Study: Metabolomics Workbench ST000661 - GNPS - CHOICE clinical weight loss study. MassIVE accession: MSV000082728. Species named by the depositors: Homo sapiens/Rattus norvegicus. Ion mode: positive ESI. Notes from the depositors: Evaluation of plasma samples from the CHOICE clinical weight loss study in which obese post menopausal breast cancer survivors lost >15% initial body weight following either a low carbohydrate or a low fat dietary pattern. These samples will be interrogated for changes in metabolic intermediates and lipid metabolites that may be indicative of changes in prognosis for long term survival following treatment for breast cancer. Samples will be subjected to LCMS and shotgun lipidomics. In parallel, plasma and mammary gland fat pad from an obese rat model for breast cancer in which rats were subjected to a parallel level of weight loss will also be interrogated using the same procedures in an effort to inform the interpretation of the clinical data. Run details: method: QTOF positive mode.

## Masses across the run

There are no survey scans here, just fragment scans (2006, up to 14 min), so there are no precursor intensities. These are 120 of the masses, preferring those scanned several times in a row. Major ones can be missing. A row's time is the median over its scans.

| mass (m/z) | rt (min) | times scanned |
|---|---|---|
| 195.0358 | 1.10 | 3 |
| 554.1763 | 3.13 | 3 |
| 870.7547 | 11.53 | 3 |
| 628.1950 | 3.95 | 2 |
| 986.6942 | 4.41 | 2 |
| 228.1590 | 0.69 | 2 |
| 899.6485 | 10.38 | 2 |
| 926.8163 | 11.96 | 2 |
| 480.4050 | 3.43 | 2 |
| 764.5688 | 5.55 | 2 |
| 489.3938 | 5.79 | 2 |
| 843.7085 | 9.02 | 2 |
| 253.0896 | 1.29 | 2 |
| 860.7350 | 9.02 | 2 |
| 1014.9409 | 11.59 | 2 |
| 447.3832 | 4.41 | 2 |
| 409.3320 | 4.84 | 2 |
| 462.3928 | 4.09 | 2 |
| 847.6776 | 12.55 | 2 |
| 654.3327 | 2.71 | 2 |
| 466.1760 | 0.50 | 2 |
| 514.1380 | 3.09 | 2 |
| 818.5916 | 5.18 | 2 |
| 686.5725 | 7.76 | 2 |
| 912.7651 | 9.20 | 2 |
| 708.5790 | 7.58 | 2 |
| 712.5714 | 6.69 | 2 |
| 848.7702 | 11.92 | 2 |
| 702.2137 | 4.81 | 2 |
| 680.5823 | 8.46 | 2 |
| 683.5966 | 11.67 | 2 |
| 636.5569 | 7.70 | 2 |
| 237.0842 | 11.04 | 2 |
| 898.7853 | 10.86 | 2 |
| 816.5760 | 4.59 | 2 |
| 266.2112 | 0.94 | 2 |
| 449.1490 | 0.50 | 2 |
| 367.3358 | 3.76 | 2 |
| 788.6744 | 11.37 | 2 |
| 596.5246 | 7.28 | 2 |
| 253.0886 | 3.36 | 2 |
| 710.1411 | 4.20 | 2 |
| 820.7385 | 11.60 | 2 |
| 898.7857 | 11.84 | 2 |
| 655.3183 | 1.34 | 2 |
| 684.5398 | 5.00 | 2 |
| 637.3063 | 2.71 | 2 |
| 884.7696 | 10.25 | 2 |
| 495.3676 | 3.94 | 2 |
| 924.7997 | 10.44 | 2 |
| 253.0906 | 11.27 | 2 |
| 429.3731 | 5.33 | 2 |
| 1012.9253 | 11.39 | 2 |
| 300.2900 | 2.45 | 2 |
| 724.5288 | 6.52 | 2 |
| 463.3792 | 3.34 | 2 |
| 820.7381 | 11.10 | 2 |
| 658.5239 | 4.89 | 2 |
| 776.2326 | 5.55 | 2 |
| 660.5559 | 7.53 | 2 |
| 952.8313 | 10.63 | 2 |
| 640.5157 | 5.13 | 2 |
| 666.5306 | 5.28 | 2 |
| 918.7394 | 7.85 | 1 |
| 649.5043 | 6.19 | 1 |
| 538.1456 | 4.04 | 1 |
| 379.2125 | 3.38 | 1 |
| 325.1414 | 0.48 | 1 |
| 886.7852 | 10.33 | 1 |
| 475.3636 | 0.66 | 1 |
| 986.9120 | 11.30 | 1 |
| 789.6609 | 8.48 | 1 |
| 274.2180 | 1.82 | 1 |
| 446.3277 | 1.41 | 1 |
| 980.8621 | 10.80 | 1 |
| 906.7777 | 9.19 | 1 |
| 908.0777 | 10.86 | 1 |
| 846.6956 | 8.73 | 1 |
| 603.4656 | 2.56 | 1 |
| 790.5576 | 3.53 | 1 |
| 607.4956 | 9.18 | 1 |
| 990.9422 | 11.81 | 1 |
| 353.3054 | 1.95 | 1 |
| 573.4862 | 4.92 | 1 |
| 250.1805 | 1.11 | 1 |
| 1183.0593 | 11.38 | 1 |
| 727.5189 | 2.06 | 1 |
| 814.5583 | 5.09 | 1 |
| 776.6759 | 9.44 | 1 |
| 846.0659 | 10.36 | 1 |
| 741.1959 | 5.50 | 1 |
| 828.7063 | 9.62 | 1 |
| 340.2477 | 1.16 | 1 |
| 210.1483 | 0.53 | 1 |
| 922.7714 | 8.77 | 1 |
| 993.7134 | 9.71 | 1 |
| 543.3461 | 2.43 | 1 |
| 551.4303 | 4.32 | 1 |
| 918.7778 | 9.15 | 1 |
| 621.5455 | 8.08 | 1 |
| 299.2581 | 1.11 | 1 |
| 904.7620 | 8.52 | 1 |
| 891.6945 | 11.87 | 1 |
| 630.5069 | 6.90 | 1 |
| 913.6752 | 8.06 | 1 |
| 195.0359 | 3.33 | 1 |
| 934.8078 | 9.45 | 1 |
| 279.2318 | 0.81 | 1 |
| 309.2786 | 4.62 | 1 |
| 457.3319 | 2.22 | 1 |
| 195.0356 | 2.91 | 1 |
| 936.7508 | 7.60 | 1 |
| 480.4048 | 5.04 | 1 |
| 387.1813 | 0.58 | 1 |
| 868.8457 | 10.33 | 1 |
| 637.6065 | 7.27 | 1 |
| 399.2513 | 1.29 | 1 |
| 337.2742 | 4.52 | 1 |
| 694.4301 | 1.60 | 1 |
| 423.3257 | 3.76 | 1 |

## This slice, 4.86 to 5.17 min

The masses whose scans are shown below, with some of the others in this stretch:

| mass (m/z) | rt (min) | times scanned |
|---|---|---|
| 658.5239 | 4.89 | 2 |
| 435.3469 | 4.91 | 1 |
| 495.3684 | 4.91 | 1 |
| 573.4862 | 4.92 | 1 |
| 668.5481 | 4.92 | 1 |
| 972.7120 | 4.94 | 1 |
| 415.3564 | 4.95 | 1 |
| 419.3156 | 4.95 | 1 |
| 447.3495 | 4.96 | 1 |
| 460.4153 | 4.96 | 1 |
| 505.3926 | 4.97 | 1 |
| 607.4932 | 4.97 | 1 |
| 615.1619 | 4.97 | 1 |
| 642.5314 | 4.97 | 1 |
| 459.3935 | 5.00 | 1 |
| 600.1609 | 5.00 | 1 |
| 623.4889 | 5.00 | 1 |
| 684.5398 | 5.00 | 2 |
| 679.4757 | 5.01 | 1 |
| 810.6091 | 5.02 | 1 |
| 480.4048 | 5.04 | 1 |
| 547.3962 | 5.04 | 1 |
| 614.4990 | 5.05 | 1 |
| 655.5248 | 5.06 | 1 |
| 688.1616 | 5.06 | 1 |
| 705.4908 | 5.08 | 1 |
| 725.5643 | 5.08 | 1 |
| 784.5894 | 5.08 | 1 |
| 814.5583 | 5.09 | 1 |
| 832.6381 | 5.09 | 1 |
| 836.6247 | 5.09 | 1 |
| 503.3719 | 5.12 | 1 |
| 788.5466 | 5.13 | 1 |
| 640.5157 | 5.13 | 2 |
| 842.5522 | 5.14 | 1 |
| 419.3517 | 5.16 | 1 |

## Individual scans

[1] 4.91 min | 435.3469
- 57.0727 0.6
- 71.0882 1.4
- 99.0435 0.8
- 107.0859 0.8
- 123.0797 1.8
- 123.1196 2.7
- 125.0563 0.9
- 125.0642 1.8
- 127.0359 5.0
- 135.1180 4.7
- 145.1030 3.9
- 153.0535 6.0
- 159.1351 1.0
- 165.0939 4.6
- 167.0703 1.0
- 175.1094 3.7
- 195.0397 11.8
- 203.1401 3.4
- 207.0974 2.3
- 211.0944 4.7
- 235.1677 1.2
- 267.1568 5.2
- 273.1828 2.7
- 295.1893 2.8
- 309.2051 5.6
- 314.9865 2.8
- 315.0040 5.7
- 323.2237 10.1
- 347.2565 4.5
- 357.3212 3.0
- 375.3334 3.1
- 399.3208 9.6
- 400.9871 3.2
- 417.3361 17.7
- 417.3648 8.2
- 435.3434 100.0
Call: Precursor loses H2O to 417.3361. By mass alone: 135.1180 C10H15+.

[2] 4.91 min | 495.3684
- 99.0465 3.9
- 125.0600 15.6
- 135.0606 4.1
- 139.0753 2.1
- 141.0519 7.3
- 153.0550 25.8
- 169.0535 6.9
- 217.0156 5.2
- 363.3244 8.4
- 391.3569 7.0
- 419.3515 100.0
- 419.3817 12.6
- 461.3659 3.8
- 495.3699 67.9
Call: Best ion formula, uncertain: C29H51O6+. This scan alone may not settle the call.
Peak assignments: 125.0600 C7H9O2+ | 153.0550 C8H9O3+ | 391.3569 C26H47O2+ | 419.3515 C27H47O3+ | 495.3699 C29H51O6+ precursor

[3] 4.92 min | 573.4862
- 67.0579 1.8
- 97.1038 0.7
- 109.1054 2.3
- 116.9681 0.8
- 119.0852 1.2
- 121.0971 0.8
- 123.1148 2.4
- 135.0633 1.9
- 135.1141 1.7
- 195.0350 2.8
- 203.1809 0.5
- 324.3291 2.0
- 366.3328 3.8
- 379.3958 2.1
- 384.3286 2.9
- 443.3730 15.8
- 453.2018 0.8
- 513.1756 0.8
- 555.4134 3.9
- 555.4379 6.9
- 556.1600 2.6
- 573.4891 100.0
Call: By mass alone: 121.0971 C4H13N2O2+, 119.0852 C9H11+.

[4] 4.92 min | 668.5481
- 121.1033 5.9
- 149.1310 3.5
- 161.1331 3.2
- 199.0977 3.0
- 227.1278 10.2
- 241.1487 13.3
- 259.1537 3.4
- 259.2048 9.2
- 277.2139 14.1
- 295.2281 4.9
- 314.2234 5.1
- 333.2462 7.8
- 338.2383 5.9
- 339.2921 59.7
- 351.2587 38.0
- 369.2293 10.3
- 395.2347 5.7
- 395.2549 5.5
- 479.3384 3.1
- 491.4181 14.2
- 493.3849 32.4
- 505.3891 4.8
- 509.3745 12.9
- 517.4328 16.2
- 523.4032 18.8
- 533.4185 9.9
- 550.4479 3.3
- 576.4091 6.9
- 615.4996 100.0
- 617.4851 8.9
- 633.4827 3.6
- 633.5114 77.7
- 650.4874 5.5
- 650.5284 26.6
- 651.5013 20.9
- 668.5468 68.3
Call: Best ion formula, uncertain: C39H74NO7+.
Peak assignments: 227.1278 C12H19O4+ | 295.2281 C18H31O3+ | 339.2921 C21H39O3+ | 351.2587 C24H33NO+• | 369.2293 C20H33O6+ | 509.3745 C29H51NO6+• | 523.4032 C31H55O6+ | 615.4996 C39H67O5+ | 633.5114 C39H69O6+ | 668.5468 C39H74NO7+ precursor

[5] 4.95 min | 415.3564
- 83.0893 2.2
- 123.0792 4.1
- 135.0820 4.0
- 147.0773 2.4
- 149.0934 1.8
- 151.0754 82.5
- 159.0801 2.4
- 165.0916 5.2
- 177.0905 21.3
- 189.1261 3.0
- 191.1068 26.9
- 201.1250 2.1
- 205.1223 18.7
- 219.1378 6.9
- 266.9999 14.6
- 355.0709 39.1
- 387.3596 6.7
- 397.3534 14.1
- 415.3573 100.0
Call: Best ion formula, uncertain: C28H47O2+. This scan alone may not settle the call.
Peak assignments: 151.0754 C9H11O2+ | 165.0916 C10H13O2+ | 177.0905 C11H13O2+ | 191.1068 C12H15O2+ | 205.1223 C13H17O2+ | 219.1378 C14H19O2+ | 415.3573 C28H47O2+ precursor
Candidates for C28H46O2 [M+H]+, with the chance of each: 0.09 CC(C)=CCCC(C)CCCC(C)CCCC1(C)CCc2cc(O)c(C)c(C)c2O1 | 0.07 CC(=CCCC(C)CCCC1(C)CCc2cc(O)c(C)c(C)c2O1)CCCC(C)C | 0.06 CC(=CCCC(C)CCCC1(C)CCc2c(C)c(O)cc(C)c2O1)CCCC(C)C | 0.06 CC(C)=CCCC(C)CCCC(C)CCCC1(C)CCc2c(C)c(O)cc(C)c2O1 | 0.06 CC(=CCCC1(C)CCc2cc(O)c(C)c(C)c2O1)CCCC(C)CCCC(C)C | 0.66 not listed

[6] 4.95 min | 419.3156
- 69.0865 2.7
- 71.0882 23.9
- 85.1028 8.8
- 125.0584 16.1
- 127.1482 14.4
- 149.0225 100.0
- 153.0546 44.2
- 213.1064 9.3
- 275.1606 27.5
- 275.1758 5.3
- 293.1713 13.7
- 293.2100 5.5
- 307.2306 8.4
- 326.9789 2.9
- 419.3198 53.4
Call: Composition C26H43O4+; not identified further. This scan alone may not settle the call.

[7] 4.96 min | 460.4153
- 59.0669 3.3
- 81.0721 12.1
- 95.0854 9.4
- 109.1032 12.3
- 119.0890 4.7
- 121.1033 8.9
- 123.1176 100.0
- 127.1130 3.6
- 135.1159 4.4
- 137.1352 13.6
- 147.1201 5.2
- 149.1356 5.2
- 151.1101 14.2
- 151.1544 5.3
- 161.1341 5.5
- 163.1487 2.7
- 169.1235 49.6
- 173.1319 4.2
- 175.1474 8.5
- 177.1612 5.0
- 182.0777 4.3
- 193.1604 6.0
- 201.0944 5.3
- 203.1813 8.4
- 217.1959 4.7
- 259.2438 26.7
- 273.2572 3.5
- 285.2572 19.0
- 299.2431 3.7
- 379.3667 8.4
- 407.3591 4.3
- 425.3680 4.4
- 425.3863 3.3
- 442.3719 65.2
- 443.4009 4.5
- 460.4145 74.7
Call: Best ion formula, uncertain: C30H54NO2+. This scan alone may not settle the call.
Peak assignments: 95.0854 C7H11+ | 123.1176 C9H15+ | 169.1235 C10H17O2+ | 217.1959 C16H25+ | 259.2438 C19H31+ | 285.2572 C21H33+ | 460.4145 C30H54NO2+ precursor

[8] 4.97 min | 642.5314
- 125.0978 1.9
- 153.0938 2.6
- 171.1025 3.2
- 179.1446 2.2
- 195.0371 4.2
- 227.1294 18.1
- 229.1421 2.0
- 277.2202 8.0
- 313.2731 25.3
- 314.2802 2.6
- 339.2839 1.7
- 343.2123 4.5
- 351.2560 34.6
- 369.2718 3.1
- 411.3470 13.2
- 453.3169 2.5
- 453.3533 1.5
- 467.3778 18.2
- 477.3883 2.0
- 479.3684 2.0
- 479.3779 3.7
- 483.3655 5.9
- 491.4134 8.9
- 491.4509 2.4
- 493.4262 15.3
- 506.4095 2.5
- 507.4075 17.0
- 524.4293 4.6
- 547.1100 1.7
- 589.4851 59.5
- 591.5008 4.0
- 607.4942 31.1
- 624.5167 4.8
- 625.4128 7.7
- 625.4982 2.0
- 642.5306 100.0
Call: Composition C37H72NO7+; not identified further.
Peak assignments: 171.1025 C9H15O3+ | 227.1294 C12H19O4+ | 313.2731 C19H37O3+ | 343.2123 C18H31O6+ | 411.3470 C25H47O4+ | 493.4262 C31H57O4+ | 506.4095 C27H56NO7+ | 589.4851 C37H65O5+ | 607.4942 C37H67O6+ | 642.5306 C37H72NO7+ precursor

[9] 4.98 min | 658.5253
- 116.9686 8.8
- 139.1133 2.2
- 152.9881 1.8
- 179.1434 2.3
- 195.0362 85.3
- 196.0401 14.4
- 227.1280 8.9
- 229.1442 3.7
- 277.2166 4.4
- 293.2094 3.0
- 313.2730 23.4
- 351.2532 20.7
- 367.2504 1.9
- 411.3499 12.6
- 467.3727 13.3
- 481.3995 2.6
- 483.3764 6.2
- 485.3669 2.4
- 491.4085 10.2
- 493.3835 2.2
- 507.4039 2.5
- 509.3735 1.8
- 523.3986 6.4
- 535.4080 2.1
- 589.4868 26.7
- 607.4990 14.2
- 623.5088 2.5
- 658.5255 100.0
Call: Best ion formula, uncertain: C37H72NO8+. This ion alone may not settle the call.

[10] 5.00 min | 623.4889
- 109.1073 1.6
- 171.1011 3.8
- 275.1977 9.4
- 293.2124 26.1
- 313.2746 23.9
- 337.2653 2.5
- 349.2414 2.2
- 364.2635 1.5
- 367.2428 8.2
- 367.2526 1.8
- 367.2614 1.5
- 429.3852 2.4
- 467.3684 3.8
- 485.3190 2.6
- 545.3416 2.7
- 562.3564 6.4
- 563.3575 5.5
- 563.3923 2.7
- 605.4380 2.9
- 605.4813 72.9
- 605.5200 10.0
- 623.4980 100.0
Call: Precursor loses H2O to 605.4813. Tentative formulas, best first: C38H63N4O3+, score 0.14.

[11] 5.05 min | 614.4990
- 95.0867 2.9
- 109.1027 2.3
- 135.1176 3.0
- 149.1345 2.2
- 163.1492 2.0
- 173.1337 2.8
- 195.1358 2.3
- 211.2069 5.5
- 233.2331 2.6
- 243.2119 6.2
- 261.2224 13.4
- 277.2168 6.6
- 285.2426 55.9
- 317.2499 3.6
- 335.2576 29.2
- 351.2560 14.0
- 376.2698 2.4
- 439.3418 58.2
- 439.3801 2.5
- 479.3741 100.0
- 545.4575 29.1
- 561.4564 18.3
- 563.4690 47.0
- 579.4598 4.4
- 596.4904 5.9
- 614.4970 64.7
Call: Ion C35H68NO7+, likely [M+NH4]+ of C35H64O7; structure open.

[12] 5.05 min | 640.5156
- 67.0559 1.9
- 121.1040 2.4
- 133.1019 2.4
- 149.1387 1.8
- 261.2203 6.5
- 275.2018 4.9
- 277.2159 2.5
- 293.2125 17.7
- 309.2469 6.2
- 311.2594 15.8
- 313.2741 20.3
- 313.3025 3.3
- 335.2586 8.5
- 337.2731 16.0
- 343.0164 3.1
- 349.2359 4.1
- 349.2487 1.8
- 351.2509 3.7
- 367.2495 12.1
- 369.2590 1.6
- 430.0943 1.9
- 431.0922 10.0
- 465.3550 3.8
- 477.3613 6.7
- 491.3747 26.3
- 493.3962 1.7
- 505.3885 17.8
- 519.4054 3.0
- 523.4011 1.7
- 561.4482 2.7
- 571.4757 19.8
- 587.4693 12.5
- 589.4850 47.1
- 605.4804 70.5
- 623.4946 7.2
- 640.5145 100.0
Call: Ion C37H70NO7+, likely [M+NH4]+ of C37H66O7; structure open.
Peak assignments: 275.2018 C18H27O2+ | 293.2125 C18H29O3+ | 311.2594 C19H35O3+ | 313.2741 C19H37O3+ | 335.2586 C21H35O3+ | 337.2731 C21H37O3+ | 367.2495 C21H35O5+ | 587.4693 C37H63O5+ | 605.4804 C37H65O6+ | 640.5145 C37H70NO7+ precursor

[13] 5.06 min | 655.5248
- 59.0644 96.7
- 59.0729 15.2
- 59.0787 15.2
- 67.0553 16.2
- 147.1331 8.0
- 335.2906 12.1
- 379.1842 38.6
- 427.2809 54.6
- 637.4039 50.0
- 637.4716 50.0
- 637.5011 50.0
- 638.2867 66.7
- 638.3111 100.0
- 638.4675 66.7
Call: Composition C37H71N2O7+; not identified further. This ion alone may not settle the call.

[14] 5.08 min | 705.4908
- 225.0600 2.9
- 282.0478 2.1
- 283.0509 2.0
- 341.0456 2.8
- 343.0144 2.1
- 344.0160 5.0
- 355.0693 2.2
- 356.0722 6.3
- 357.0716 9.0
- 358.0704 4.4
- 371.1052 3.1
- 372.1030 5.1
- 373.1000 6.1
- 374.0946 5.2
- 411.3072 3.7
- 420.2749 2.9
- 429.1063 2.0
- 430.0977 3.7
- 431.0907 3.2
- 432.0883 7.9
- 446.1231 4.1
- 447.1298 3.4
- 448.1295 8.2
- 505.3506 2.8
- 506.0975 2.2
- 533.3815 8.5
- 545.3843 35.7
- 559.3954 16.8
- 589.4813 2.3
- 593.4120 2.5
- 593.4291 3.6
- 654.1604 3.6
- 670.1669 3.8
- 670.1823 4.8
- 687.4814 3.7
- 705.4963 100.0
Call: Precursor loses H2O to 687.4814. Tentative formulas, best first: C36H69N2O11+, score 0.08.

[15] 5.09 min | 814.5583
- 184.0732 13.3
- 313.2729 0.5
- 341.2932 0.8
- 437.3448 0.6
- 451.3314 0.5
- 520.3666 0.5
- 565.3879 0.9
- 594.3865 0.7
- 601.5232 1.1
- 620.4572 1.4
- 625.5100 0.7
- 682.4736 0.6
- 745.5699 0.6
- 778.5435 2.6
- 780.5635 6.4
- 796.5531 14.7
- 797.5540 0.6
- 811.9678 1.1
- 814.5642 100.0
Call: Best ion formula, uncertain: C44H81NO10P+.
Peak assignments: 184.0732 C5H15NO4P+ | 565.3879 C29H58O8P+ | 778.5435 C44H77NO8P+ | 796.5531 C44H79NO9P+ | 814.5642 C44H81NO10P+ precursor

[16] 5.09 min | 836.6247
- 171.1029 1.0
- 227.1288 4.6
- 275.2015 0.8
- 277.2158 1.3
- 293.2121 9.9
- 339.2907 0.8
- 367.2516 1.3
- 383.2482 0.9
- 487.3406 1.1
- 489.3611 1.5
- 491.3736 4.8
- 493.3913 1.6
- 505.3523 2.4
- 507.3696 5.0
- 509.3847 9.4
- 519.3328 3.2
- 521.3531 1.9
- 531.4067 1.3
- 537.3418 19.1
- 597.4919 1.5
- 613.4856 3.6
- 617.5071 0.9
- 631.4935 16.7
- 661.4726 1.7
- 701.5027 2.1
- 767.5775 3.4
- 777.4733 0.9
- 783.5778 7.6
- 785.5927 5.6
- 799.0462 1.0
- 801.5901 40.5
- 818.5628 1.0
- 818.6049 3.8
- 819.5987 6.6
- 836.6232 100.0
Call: Precursor loses NH3 to 819.5987, H2O + NH3 to 801.5901.

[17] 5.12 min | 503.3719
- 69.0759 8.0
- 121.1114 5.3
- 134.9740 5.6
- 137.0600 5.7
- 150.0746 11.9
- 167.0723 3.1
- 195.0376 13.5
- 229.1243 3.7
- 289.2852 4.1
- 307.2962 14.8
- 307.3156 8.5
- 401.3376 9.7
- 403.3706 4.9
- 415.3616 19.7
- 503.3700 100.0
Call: Best ion formula, uncertain: C31H51O5+. This scan alone may not settle the call.

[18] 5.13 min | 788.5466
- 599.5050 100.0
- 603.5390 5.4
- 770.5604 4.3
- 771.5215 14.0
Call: Fragments are those of a phosphatidylglycerol (or its isomer BMP). Mass fits PG 36:4, C42H75O10P, as [M+NH4]+.
Peak assignments: 599.5050 C39H67O4+ | 603.5390 C39H71O4+ | 771.5215 C42H76O10P+

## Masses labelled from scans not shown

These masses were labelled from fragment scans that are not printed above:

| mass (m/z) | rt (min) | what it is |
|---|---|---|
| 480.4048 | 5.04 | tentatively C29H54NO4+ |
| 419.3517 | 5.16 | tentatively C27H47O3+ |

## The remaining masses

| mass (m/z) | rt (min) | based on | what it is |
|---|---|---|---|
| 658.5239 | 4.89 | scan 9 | tentatively C37H72NO8+ |
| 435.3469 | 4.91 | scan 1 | unlabelled |
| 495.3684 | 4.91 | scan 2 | tentatively C29H51O6+ |
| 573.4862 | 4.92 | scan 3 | unlabelled |
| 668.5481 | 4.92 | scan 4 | tentatively C39H74NO7+ |
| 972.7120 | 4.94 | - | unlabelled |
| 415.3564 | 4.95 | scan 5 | tentatively C28H47O2+ |
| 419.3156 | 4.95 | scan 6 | probably C26H43O4+ |
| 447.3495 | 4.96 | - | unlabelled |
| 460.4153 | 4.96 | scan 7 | tentatively C30H54NO2+ |
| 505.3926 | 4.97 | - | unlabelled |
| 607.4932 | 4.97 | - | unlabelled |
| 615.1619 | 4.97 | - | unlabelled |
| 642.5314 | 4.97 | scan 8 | C37H72NO7+ |
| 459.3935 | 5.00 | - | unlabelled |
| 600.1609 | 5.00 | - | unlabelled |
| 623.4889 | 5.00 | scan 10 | unlabelled |
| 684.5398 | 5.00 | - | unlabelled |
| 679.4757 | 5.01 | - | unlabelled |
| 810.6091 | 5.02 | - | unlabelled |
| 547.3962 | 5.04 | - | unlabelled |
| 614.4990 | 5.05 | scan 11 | probably C35H64O7 [M+NH4]+ |
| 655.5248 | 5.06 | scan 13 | probably C37H71N2O7+ |
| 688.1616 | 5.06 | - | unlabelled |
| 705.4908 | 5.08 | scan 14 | unlabelled |
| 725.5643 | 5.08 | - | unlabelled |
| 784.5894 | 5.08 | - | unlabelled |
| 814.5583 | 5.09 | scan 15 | tentatively C44H81NO10P+ |
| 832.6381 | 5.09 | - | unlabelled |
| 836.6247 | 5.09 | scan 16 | unlabelled |
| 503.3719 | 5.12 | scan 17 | tentatively C31H51O5+ |
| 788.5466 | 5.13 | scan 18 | PG 36:4 or its isomer BMP, C42H75O10P [M+NH4]+ |
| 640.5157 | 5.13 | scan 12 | probably C37H66O7 [M+NH4]+ |
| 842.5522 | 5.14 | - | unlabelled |